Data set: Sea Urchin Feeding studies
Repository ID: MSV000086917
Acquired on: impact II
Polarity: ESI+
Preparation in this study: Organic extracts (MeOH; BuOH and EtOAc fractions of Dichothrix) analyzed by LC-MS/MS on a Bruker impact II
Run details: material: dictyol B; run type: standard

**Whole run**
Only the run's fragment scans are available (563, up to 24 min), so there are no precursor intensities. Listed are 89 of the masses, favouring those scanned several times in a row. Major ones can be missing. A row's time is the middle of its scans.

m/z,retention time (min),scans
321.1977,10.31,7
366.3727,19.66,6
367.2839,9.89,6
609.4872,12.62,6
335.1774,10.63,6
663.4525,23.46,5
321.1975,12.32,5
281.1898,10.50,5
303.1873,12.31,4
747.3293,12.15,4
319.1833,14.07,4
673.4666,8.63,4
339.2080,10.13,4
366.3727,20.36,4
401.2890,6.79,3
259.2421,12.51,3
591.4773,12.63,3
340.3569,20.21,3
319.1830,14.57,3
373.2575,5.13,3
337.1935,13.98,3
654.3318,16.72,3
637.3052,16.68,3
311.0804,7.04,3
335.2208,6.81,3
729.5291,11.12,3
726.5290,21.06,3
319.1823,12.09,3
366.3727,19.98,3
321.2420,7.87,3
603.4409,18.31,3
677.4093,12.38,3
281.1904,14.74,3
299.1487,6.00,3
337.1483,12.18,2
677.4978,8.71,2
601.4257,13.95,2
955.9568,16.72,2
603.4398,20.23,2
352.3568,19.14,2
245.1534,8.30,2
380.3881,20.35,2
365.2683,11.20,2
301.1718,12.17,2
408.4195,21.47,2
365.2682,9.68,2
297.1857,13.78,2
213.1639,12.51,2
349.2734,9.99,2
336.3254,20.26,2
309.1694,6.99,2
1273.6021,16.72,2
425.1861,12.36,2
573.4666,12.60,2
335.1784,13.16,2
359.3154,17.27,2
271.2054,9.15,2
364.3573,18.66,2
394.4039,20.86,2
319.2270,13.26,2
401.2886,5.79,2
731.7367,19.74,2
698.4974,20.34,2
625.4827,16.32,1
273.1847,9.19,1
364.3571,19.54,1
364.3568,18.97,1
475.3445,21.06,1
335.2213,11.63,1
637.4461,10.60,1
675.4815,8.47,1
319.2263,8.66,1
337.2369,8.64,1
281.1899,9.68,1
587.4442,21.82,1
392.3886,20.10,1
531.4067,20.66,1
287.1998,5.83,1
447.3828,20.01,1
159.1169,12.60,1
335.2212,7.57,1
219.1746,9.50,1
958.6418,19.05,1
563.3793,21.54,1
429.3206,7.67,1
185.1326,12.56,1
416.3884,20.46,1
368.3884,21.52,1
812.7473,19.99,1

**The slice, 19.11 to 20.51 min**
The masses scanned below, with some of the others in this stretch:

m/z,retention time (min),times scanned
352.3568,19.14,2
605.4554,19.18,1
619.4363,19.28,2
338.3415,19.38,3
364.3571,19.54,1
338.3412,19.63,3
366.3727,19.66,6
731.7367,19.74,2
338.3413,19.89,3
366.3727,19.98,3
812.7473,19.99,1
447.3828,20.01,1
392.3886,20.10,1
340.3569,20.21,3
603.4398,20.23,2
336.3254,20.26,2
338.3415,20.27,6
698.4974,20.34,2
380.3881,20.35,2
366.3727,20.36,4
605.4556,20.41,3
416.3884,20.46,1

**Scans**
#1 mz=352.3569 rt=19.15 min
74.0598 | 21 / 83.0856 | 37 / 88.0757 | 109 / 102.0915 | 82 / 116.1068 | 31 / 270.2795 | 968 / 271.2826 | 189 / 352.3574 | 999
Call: Tentatively N-cyclohexylheptadecanamide, CCCCCCCCCCCCCCCCC(=O)NC1CCCCC1 or a related isomer (C23H45NO, [M+H]+). Confidence 0.68.
Fragment ions: m/z 88.0757 C4H10NO+ | m/z 102.0915 C5H12NO+ | m/z 270.2795 C17H36NO+ loss of C6H10 | m/z 352.3574 C23H46NO+ (precursor)

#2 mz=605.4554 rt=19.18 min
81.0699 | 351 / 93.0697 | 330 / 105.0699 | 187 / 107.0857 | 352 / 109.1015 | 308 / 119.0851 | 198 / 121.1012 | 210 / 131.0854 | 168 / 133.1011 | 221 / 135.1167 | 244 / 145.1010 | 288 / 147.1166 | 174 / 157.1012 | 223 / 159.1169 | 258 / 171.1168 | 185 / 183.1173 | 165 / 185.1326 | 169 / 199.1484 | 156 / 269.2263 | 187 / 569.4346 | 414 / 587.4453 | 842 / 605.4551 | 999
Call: Composition C40H61O4+; not identified further. Confidence 0.99.
Fragment ions: m/z 81.0699 C6H9+ | m/z 93.0697 C7H9+ | m/z 105.0699 C8H9+ | m/z 107.0857 C8H11+ | m/z 109.1015 C8H13+ | m/z 119.0851 C9H11+ | m/z 135.1167 C10H15+ | m/z 269.2263 C20H29+ | m/z 569.4346 C40H57O2+ loss of 2 H2O | m/z 587.4453 C40H59O3+ loss of H2O | m/z 605.4551 C40H61O4+ (precursor)

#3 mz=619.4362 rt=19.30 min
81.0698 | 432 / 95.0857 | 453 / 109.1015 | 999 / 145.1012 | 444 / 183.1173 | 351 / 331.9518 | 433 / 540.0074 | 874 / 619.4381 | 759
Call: Best ion formula, uncertain: C40H59O5+. Confidence 0.77.
Structure candidates for C40H58O5 [M+H]+, most likely first: 0.13 CC(C=CC=CC(C)=CCC=C(C)C(O)=CC(=O)C1(C)CC(O)CC1(C)C)=CC=CC(C)=CC=C1C(C)(C)CC(O)CC1(C)O | 0.87 something else
Fragment ions: m/z 81.0698 C6H9+ | m/z 95.0857 C7H11+ | m/z 109.1015 C8H13+ | m/z 619.4381 C40H59O5+ (precursor)

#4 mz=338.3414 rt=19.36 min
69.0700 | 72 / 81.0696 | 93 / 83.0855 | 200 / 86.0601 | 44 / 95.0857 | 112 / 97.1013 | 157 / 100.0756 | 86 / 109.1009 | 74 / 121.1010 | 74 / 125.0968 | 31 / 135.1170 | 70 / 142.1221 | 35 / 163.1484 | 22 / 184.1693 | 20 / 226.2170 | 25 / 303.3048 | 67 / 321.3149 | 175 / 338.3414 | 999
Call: Level 3: C22H43NO | [M+H]+ | FA 22:1 amide or isomer.
Fragment ions: m/z 69.0700 C5H9+ | m/z 81.0696 C6H9+ | m/z 83.0855 C6H11+ | m/z 95.0857 C7H11+ | m/z 97.1013 C7H13+ | m/z 100.0756 C5H10NO+ | m/z 109.1009 C8H13+ | m/z 135.1170 C10H15+ | m/z 303.3048 C22H39+ loss of H2O + NH3 | m/z 321.3149 C22H41O+ loss of NH3 | m/z 338.3414 C22H44NO+ (precursor)

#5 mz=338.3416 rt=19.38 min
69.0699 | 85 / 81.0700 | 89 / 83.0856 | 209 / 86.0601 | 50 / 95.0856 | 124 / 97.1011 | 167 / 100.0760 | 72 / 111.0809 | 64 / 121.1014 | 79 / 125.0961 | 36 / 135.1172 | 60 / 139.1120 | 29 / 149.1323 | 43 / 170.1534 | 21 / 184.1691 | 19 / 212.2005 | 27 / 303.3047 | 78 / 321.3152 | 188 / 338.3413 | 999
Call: C22H43NO, [M+H]+: FA 22:1 amide or an isomer (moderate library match).
Fragment ions: m/z 69.0699 C5H9+ | m/z 81.0700 C6H9+ | m/z 83.0856 C6H11+ | m/z 95.0856 C7H11+ | m/z 97.1011 C7H13+ | m/z 100.0760 C5H10NO+ | m/z 111.0809 C7H11O+ | m/z 125.0961 C8H13O+ | m/z 135.1172 C10H15+ | m/z 139.1120 C9H15O+ | m/z 149.1323 C11H17+ | m/z 303.3047 C22H39+ loss of H2O + NH3 | m/z 321.3152 C22H41O+ loss of NH3 | m/z 338.3413 C22H44NO+ (precursor)

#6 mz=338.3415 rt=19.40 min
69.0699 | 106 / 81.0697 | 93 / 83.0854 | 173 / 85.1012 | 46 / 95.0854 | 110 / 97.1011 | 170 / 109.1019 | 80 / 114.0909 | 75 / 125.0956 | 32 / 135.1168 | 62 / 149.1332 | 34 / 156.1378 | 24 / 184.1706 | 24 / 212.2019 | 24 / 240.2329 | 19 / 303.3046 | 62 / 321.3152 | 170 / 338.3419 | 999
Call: Tentative: FA 22:1 amide (C22H43NO, [M+H]+).
Fragment ions: m/z 69.0699 C5H9+ | m/z 81.0697 C6H9+ | m/z 83.0854 C6H11+ | m/z 95.0854 C7H11+ | m/z 97.1011 C7H13+ | m/z 109.1019 C8H13+ | m/z 114.0909 C6H12NO+ | m/z 135.1168 C10H15+ | m/z 149.1332 C11H17+ | m/z 303.3046 C22H39+ loss of H2O + NH3 | m/z 321.3152 C22H41O+ loss of NH3 | m/z 338.3419 C22H44NO+ (precursor)

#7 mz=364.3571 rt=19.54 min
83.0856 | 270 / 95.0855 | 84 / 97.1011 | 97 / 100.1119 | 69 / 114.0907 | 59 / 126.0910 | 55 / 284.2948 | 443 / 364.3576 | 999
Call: Composition C24H46NO+; not identified further. Confidence 0.90.
Fragment ions: m/z 83.0856 C6H11+ | m/z 95.0855 C7H11+ | m/z 97.1011 C7H13+ | m/z 100.1119 C6H14N+ | m/z 114.0907 C6H12NO+ | m/z 126.0910 C7H12NO+ | m/z 284.2948 C18H38NO+ loss of C6H8 | m/z 364.3576 C24H46NO+ (precursor)

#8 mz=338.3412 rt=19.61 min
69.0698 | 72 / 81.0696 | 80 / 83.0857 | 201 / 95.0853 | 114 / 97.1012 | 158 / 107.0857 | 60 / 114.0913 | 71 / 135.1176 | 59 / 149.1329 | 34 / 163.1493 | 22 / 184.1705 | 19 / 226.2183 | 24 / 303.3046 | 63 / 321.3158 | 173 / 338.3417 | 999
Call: Tentative: FA 22:1 amide (C22H43NO, [M+H]+). Double-bond position and branching are not determined. Class: fatty acid amide.
Fragment ions: m/z 69.0698 C5H9+ | m/z 81.0696 C6H9+ | m/z 83.0857 C6H11+ | m/z 95.0853 C7H11+ | m/z 97.1012 C7H13+ | m/z 107.0857 C8H11+ | m/z 114.0913 C6H12NO+ | m/z 135.1176 C10H15+ | m/z 149.1329 C11H17+ | m/z 303.3046 C22H39+ loss of H2O + NH3 | m/z 321.3158 C22H41O+ loss of NH3 | m/z 338.3417 C22H44NO+ (precursor)

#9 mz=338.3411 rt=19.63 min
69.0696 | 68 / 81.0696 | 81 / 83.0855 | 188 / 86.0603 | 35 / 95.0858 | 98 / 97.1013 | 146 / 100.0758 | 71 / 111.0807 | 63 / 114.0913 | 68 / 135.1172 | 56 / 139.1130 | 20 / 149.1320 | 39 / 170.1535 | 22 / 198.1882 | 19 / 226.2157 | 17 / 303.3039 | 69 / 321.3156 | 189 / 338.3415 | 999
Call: [M+H]+ of C22H43NO. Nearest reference: FA 22:1 amide; the fit is partial. Compound class: fatty acid amide.
Fragment ions: m/z 69.0696 C5H9+ | m/z 81.0696 C6H9+ | m/z 83.0855 C6H11+ | m/z 95.0858 C7H11+ | m/z 97.1013 C7H13+ | m/z 100.0758 C5H10NO+ | m/z 114.0913 C6H12NO+ | m/z 135.1172 C10H15+ | m/z 149.1320 C11H17+ | m/z 303.3039 C22H39+ loss of H2O + NH3 | m/z 321.3156 C22H41O+ loss of NH3 | m/z 338.3415 C22H44NO+ (precursor)

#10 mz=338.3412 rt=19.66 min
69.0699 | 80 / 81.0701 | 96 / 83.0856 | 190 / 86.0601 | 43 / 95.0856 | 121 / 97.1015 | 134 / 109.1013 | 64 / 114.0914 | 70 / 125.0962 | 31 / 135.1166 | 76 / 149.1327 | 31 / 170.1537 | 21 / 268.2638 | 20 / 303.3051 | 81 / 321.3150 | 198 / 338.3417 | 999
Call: C22H43NO, [M+H]+: FA 22:1 amide or an isomer (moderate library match). Class: fatty acid amide.
Fragment ions: m/z 69.0699 C5H9+ | m/z 81.0701 C6H9+ | m/z 83.0856 C6H11+ | m/z 95.0856 C7H11+ | m/z 97.1015 C7H13+ | m/z 109.1013 C8H13+ | m/z 114.0914 C6H12NO+ | m/z 135.1166 C10H15+ | m/z 149.1327 C11H17+ | m/z 303.3051 C22H39+ loss of H2O + NH3 | m/z 321.3150 C22H41O+ loss of NH3 | m/z 338.3417 C22H44NO+ (precursor)

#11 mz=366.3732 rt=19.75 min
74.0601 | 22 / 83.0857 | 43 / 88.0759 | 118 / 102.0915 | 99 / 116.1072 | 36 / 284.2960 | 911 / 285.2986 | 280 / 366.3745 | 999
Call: Composition C24H48NO+; not identified further. Confidence 1.00. Class: Fatty Acyls.
Fragment ions: m/z 83.0857 C6H11+ | m/z 88.0759 C4H10NO+ | m/z 102.0915 C5H12NO+ | m/z 284.2960 C18H38NO+ loss of C6H10 | m/z 366.3745 C24H48NO+ (precursor)

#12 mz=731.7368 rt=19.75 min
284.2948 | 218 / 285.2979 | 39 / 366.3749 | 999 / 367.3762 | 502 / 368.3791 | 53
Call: Best ion formula, uncertain: C48H95N2O2+. Confidence 0.78.
Fragment ions: m/z 284.2948 C18H38NO+ | m/z 366.3749 C24H48NO+

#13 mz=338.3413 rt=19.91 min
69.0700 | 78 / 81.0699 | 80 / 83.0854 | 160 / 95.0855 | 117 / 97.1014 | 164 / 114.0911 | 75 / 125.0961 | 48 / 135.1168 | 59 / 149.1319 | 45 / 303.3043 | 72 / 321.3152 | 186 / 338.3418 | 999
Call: Tentative: FA 22:1 amide (C22H43NO, [M+H]+).
Fragment ions: m/z 69.0700 C5H9+ | m/z 81.0699 C6H9+ | m/z 83.0854 C6H11+ | m/z 95.0855 C7H11+ | m/z 97.1014 C7H13+ | m/z 114.0911 C6H12NO+ | m/z 135.1168 C10H15+ | m/z 149.1319 C11H17+ | m/z 303.3043 C22H39+ loss of H2O + NH3 | m/z 321.3152 C22H41O+ loss of NH3 | m/z 338.3418 C22H44NO+ (precursor)

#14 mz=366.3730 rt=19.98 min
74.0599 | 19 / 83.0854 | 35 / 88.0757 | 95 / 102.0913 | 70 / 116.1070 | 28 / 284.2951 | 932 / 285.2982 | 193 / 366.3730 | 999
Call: Composition C24H48NO+; not identified further. Confidence 1.00. Class: Fatty Acyls.
Fragment ions: m/z 88.0757 C4H10NO+ | m/z 102.0913 C5H12NO+ | m/z 284.2951 C18H38NO+ loss of C6H10 | m/z 366.3730 C24H48NO+ (precursor)

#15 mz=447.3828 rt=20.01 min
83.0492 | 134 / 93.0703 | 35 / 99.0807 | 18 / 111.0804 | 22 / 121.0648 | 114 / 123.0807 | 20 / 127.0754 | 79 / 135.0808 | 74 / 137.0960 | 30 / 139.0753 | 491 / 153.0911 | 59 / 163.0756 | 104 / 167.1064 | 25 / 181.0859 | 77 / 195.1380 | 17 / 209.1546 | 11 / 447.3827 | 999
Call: Composition C29H51O3+; not identified further. Confidence 1.00.
Fragment ions: m/z 83.0492 C5H7O+ | m/z 93.0703 C7H9+ | m/z 111.0804 C7H11O+ | m/z 121.0648 C8H9O+ | m/z 127.0754 C7H11O2+ | m/z 135.0808 C9H11O+ | m/z 137.0960 C9H13O+ | m/z 139.0753 C8H11O2+ | m/z 153.0911 C9H13O2+ | m/z 163.0756 C10H11O2+ | m/z 167.1064 C10H15O2+ | m/z 181.0859 C10H13O3+ | m/z 447.3827 C29H51O3+ (precursor)

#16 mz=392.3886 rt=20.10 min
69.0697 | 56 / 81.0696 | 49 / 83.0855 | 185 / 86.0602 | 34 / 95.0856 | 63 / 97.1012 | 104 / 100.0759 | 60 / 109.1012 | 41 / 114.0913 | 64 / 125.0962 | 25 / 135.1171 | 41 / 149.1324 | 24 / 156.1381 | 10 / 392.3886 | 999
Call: Best ion formula, uncertain: C26H50NO+. Confidence 0.66.
Fragment ions: m/z 69.0697 C5H9+ | m/z 81.0696 C6H9+ | m/z 83.0855 C6H11+ | m/z 86.0602 C4H8NO+ | m/z 95.0856 C7H11+ | m/z 97.1012 C7H13+ | m/z 100.0759 C5H10NO+ | m/z 109.1012 C8H13+ | m/z 114.0913 C6H12NO+ | m/z 125.0962 C8H13O+ | m/z 135.1171 C10H15+ | m/z 149.1324 C11H17+ | m/z 156.1381 C9H18NO+ | m/z 392.3886 C26H50NO+ (precursor)

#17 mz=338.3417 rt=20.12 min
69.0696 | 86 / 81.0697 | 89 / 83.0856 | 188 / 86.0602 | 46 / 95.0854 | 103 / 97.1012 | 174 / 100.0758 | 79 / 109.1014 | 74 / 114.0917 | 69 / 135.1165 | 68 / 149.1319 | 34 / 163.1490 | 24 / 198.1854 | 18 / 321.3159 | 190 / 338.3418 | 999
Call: [M+H]+ of C22H43NO. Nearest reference: FA 22:1 amide; the fit is partial.
Fragment ions: m/z 69.0696 C5H9+ | m/z 81.0697 C6H9+ | m/z 83.0856 C6H11+ | m/z 95.0854 C7H11+ | m/z 97.1012 C7H13+ | m/z 100.0758 C5H10NO+ | m/z 109.1014 C8H13+ | m/z 114.0917 C6H12NO+ | m/z 135.1165 C10H15+ | m/z 149.1319 C11H17+ | m/z 321.3159 C22H41O+ loss of NH3 | m/z 338.3418 C22H44NO+ (precursor)

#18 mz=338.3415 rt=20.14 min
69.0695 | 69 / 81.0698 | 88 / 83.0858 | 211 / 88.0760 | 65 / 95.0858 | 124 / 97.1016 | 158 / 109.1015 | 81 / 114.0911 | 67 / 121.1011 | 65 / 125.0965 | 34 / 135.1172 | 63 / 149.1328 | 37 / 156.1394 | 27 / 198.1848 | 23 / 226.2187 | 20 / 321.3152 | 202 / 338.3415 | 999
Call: Level 3: C22H43NO | [M+H]+ | FA 22:1 amide or isomer. Belongs to fatty acid amide.
Fragment ions: m/z 69.0695 C5H9+ | m/z 81.0698 C6H9+ | m/z 83.0858 C6H11+ | m/z 95.0858 C7H11+ | m/z 97.1016 C7H13+ | m/z 109.1015 C8H13+ | m/z 114.0911 C6H12NO+ | m/z 135.1172 C10H15+ | m/z 149.1328 C11H17+ | m/z 321.3152 C22H41O+ loss of NH3 | m/z 338.3415 C22H44NO+ (precursor)

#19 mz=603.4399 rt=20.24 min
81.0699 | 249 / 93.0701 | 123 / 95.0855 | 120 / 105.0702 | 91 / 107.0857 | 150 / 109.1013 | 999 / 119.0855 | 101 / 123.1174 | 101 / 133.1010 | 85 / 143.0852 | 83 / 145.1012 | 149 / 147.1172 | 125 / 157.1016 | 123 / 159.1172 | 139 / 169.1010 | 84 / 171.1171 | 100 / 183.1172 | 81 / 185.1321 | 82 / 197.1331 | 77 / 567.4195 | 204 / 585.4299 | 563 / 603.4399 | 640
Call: Best ion formula, uncertain: C40H59O4+. Confidence 0.85.
Fragment ions: m/z 81.0699 C6H9+ | m/z 93.0701 C7H9+ | m/z 95.0855 C7H11+ | m/z 105.0702 C8H9+ | m/z 107.0857 C8H11+ | m/z 109.1013 C8H13+ | m/z 119.0855 C9H11+ | m/z 123.1174 C9H15+ | m/z 567.4195 C40H55O2+ loss of 2 H2O | m/z 585.4299 C40H57O3+ loss of H2O | m/z 603.4399 C40H59O4+ (precursor)

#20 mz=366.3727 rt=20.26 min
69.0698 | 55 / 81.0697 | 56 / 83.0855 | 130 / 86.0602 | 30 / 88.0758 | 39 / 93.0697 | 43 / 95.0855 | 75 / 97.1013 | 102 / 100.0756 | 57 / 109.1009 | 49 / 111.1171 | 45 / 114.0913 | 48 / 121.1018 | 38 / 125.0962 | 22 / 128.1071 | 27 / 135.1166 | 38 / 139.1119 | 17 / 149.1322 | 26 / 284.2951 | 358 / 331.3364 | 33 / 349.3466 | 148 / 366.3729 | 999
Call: Tentatively the lipid FA 24:1 amide (C24H47NO, [M+H]+). Confidence 0.55.
Fragment ions: m/z 69.0698 C5H9+ | m/z 81.0697 C6H9+ | m/z 83.0855 C6H11+ | m/z 86.0602 C4H8NO+ | m/z 88.0758 C4H10NO+ | m/z 93.0697 C7H9+ | m/z 95.0855 C7H11+ | m/z 97.1013 C7H13+ | m/z 100.0756 C5H10NO+ | m/z 109.1009 C8H13+ | m/z 111.1171 C8H15+ | m/z 114.0913 C6H12NO+ | m/z 125.0962 C8H13O+ | m/z 128.1071 C7H14NO+ | m/z 135.1166 C10H15+ | m/z 139.1119 C9H15O+ | m/z 149.1322 C11H17+ | m/z 284.2951 C18H38NO+ loss of C6H10 | m/z 331.3364 C24H43+ loss of H2O + NH3 | m/z 349.3466 C24H45O+ loss of NH3 | m/z 366.3729 C24H48NO+ (precursor)

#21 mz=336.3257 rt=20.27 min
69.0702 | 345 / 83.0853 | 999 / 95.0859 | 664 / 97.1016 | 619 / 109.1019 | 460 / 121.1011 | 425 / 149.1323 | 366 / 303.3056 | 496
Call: Composition C22H42NO+; not identified further. Confidence 0.96.
Fragment ions: m/z 69.0702 C5H9+ | m/z 83.0853 C6H11+ | m/z 95.0859 C7H11+ | m/z 97.1016 C7H13+ | m/z 109.1019 C8H13+ | m/z 149.1323 C11H17+

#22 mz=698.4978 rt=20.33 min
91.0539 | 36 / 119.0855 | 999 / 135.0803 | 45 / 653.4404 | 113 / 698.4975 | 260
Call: Neutral losses: C2H7N to 653.4404. Tentative formulas, best first: C42H68NO7+ 0.79. If right, neutral C42H67NO7, [M+H]+. Under C42H68NO7+: fragment formulas: 653.4404 C40H61O7+, 135.0803 C9H11O+, 119.0855 C9H11+.

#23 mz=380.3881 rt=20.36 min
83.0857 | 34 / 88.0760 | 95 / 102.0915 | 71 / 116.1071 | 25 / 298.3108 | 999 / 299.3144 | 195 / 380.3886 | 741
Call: Ion C25H50NO+, likely [M+H]+ of C25H49NO; structure open. Confidence 0.72.
Fragment ions: m/z 88.0760 C4H10NO+ | m/z 102.0915 C5H12NO+ | m/z 298.3108 C19H40NO+ loss of C6H10 | m/z 380.3886 C25H50NO+ (precursor)

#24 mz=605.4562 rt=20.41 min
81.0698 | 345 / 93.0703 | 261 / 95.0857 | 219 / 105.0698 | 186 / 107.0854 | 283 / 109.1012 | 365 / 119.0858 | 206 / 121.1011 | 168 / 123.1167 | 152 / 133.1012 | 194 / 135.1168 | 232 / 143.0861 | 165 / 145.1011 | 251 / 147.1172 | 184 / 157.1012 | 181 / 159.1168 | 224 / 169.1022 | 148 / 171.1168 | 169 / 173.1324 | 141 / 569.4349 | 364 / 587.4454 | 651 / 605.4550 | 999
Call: Composition C40H61O4+; not identified further. Confidence 0.99.
Fragment ions: m/z 81.0698 C6H9+ | m/z 93.0703 C7H9+ | m/z 95.0857 C7H11+ | m/z 105.0698 C8H9+ | m/z 107.0854 C8H11+ | m/z 109.1012 C8H13+ | m/z 119.0858 C9H11+ | m/z 123.1167 C9H15+ | m/z 135.1168 C10H15+ | m/z 569.4349 C40H57O2+ loss of 2 H2O | m/z 587.4454 C40H59O3+ loss of H2O | m/z 605.4550 C40H61O4+ (precursor)

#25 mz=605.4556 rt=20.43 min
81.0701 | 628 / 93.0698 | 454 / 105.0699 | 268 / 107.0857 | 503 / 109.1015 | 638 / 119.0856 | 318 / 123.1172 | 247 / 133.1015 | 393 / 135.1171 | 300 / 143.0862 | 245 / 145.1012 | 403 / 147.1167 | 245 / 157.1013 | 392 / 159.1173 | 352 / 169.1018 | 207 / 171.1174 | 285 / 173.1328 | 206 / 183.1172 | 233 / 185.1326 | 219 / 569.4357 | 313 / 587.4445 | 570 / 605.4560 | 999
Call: Composition C40H61O4+; not identified further. Confidence 0.99.
Fragment ions: m/z 81.0701 C6H9+ | m/z 93.0698 C7H9+ | m/z 105.0699 C8H9+ | m/z 107.0857 C8H11+ | m/z 109.1015 C8H13+ | m/z 119.0856 C9H11+ | m/z 123.1172 C9H15+ | m/z 135.1171 C10H15+ | m/z 569.4357 C40H57O2+ loss of 2 H2O | m/z 587.4445 C40H59O3+ loss of H2O | m/z 605.4560 C40H61O4+ (precursor)

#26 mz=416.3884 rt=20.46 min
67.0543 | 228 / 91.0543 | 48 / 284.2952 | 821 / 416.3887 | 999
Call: Composition C28H50NO+; not identified further. Confidence 0.98.
Fragment ions: m/z 67.0543 C5H7+ | m/z 91.0543 C7H7+ | m/z 284.2952 C18H38NO+ | m/z 416.3887 C28H50NO+ (precursor)

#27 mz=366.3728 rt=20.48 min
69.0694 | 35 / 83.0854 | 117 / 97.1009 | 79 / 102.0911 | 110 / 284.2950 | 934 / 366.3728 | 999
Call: Composition C24H48NO+; not identified further. Confidence 0.99.
Structure candidates for C24H47NO [M+H]+, most likely first: 0.07 N-cyclohexyloctadecanamide, CCCCCCCCCCCCCCCCCC(=O)NC1CCCCC1 | 0.04 N-hex-1-enyloctadecanamide, CCCCC=CNC(=O)CCCCCCCCCCCCCCCCC | 0.89 something else
Fragment ions: m/z 83.0854 C6H11+ | m/z 97.1009 C7H13+ | m/z 102.0911 C5H12NO+ | m/z 284.2950 C18H38NO+ loss of C6H10 | m/z 366.3728 C24H48NO+ (precursor)

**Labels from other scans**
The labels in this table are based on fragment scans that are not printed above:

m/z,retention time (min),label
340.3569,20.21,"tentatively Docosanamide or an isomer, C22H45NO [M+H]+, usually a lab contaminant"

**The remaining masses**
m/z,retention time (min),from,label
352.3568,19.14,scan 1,"tentatively N-cyclohexylheptadecanamide or an isomer, C23H45NO [M+H]+"
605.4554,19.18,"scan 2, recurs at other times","C40H61O4+ (perhaps background, or a peak's tail)"
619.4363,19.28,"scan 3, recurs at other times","tentatively C40H59O5+ (perhaps background, or a peak's tail)"
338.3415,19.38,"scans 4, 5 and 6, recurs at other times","tentatively FA 22:1 amide or an isomer, C22H43NO [M+H]+, usually a lab contaminant (perhaps background, or a peak's tail)"
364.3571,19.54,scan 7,C24H46NO+
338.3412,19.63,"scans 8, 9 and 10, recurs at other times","tentatively FA 22:1 amide or an isomer, C22H43NO [M+H]+, usually a lab contaminant (perhaps background, or a peak's tail)"
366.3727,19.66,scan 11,C24H48NO+
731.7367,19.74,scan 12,tentatively C48H95N2O2+
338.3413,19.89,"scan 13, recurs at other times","tentatively FA 22:1 amide or an isomer, C22H43NO [M+H]+, usually a lab contaminant (perhaps background, or a peak's tail)"
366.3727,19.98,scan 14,C24H48NO+
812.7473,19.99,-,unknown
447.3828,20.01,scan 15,C29H51O3+
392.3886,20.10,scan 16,tentatively C26H50NO+
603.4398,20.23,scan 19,tentatively C40H59O4+
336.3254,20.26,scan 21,C22H42NO+
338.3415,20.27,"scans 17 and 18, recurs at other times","tentatively FA 22:1 amide or an isomer, C22H43NO [M+H]+, usually a lab contaminant (perhaps background, or a peak's tail)"
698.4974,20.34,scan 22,unknown
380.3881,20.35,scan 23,probably C25H49NO [M+H]+
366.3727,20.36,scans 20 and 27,"tentatively FA 24:1 amide, C24H47NO [M+H]+, usually a lab contaminant"
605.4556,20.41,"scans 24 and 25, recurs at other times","C40H61O4+ (perhaps background, or a peak's tail)"
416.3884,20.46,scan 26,C28H50NO+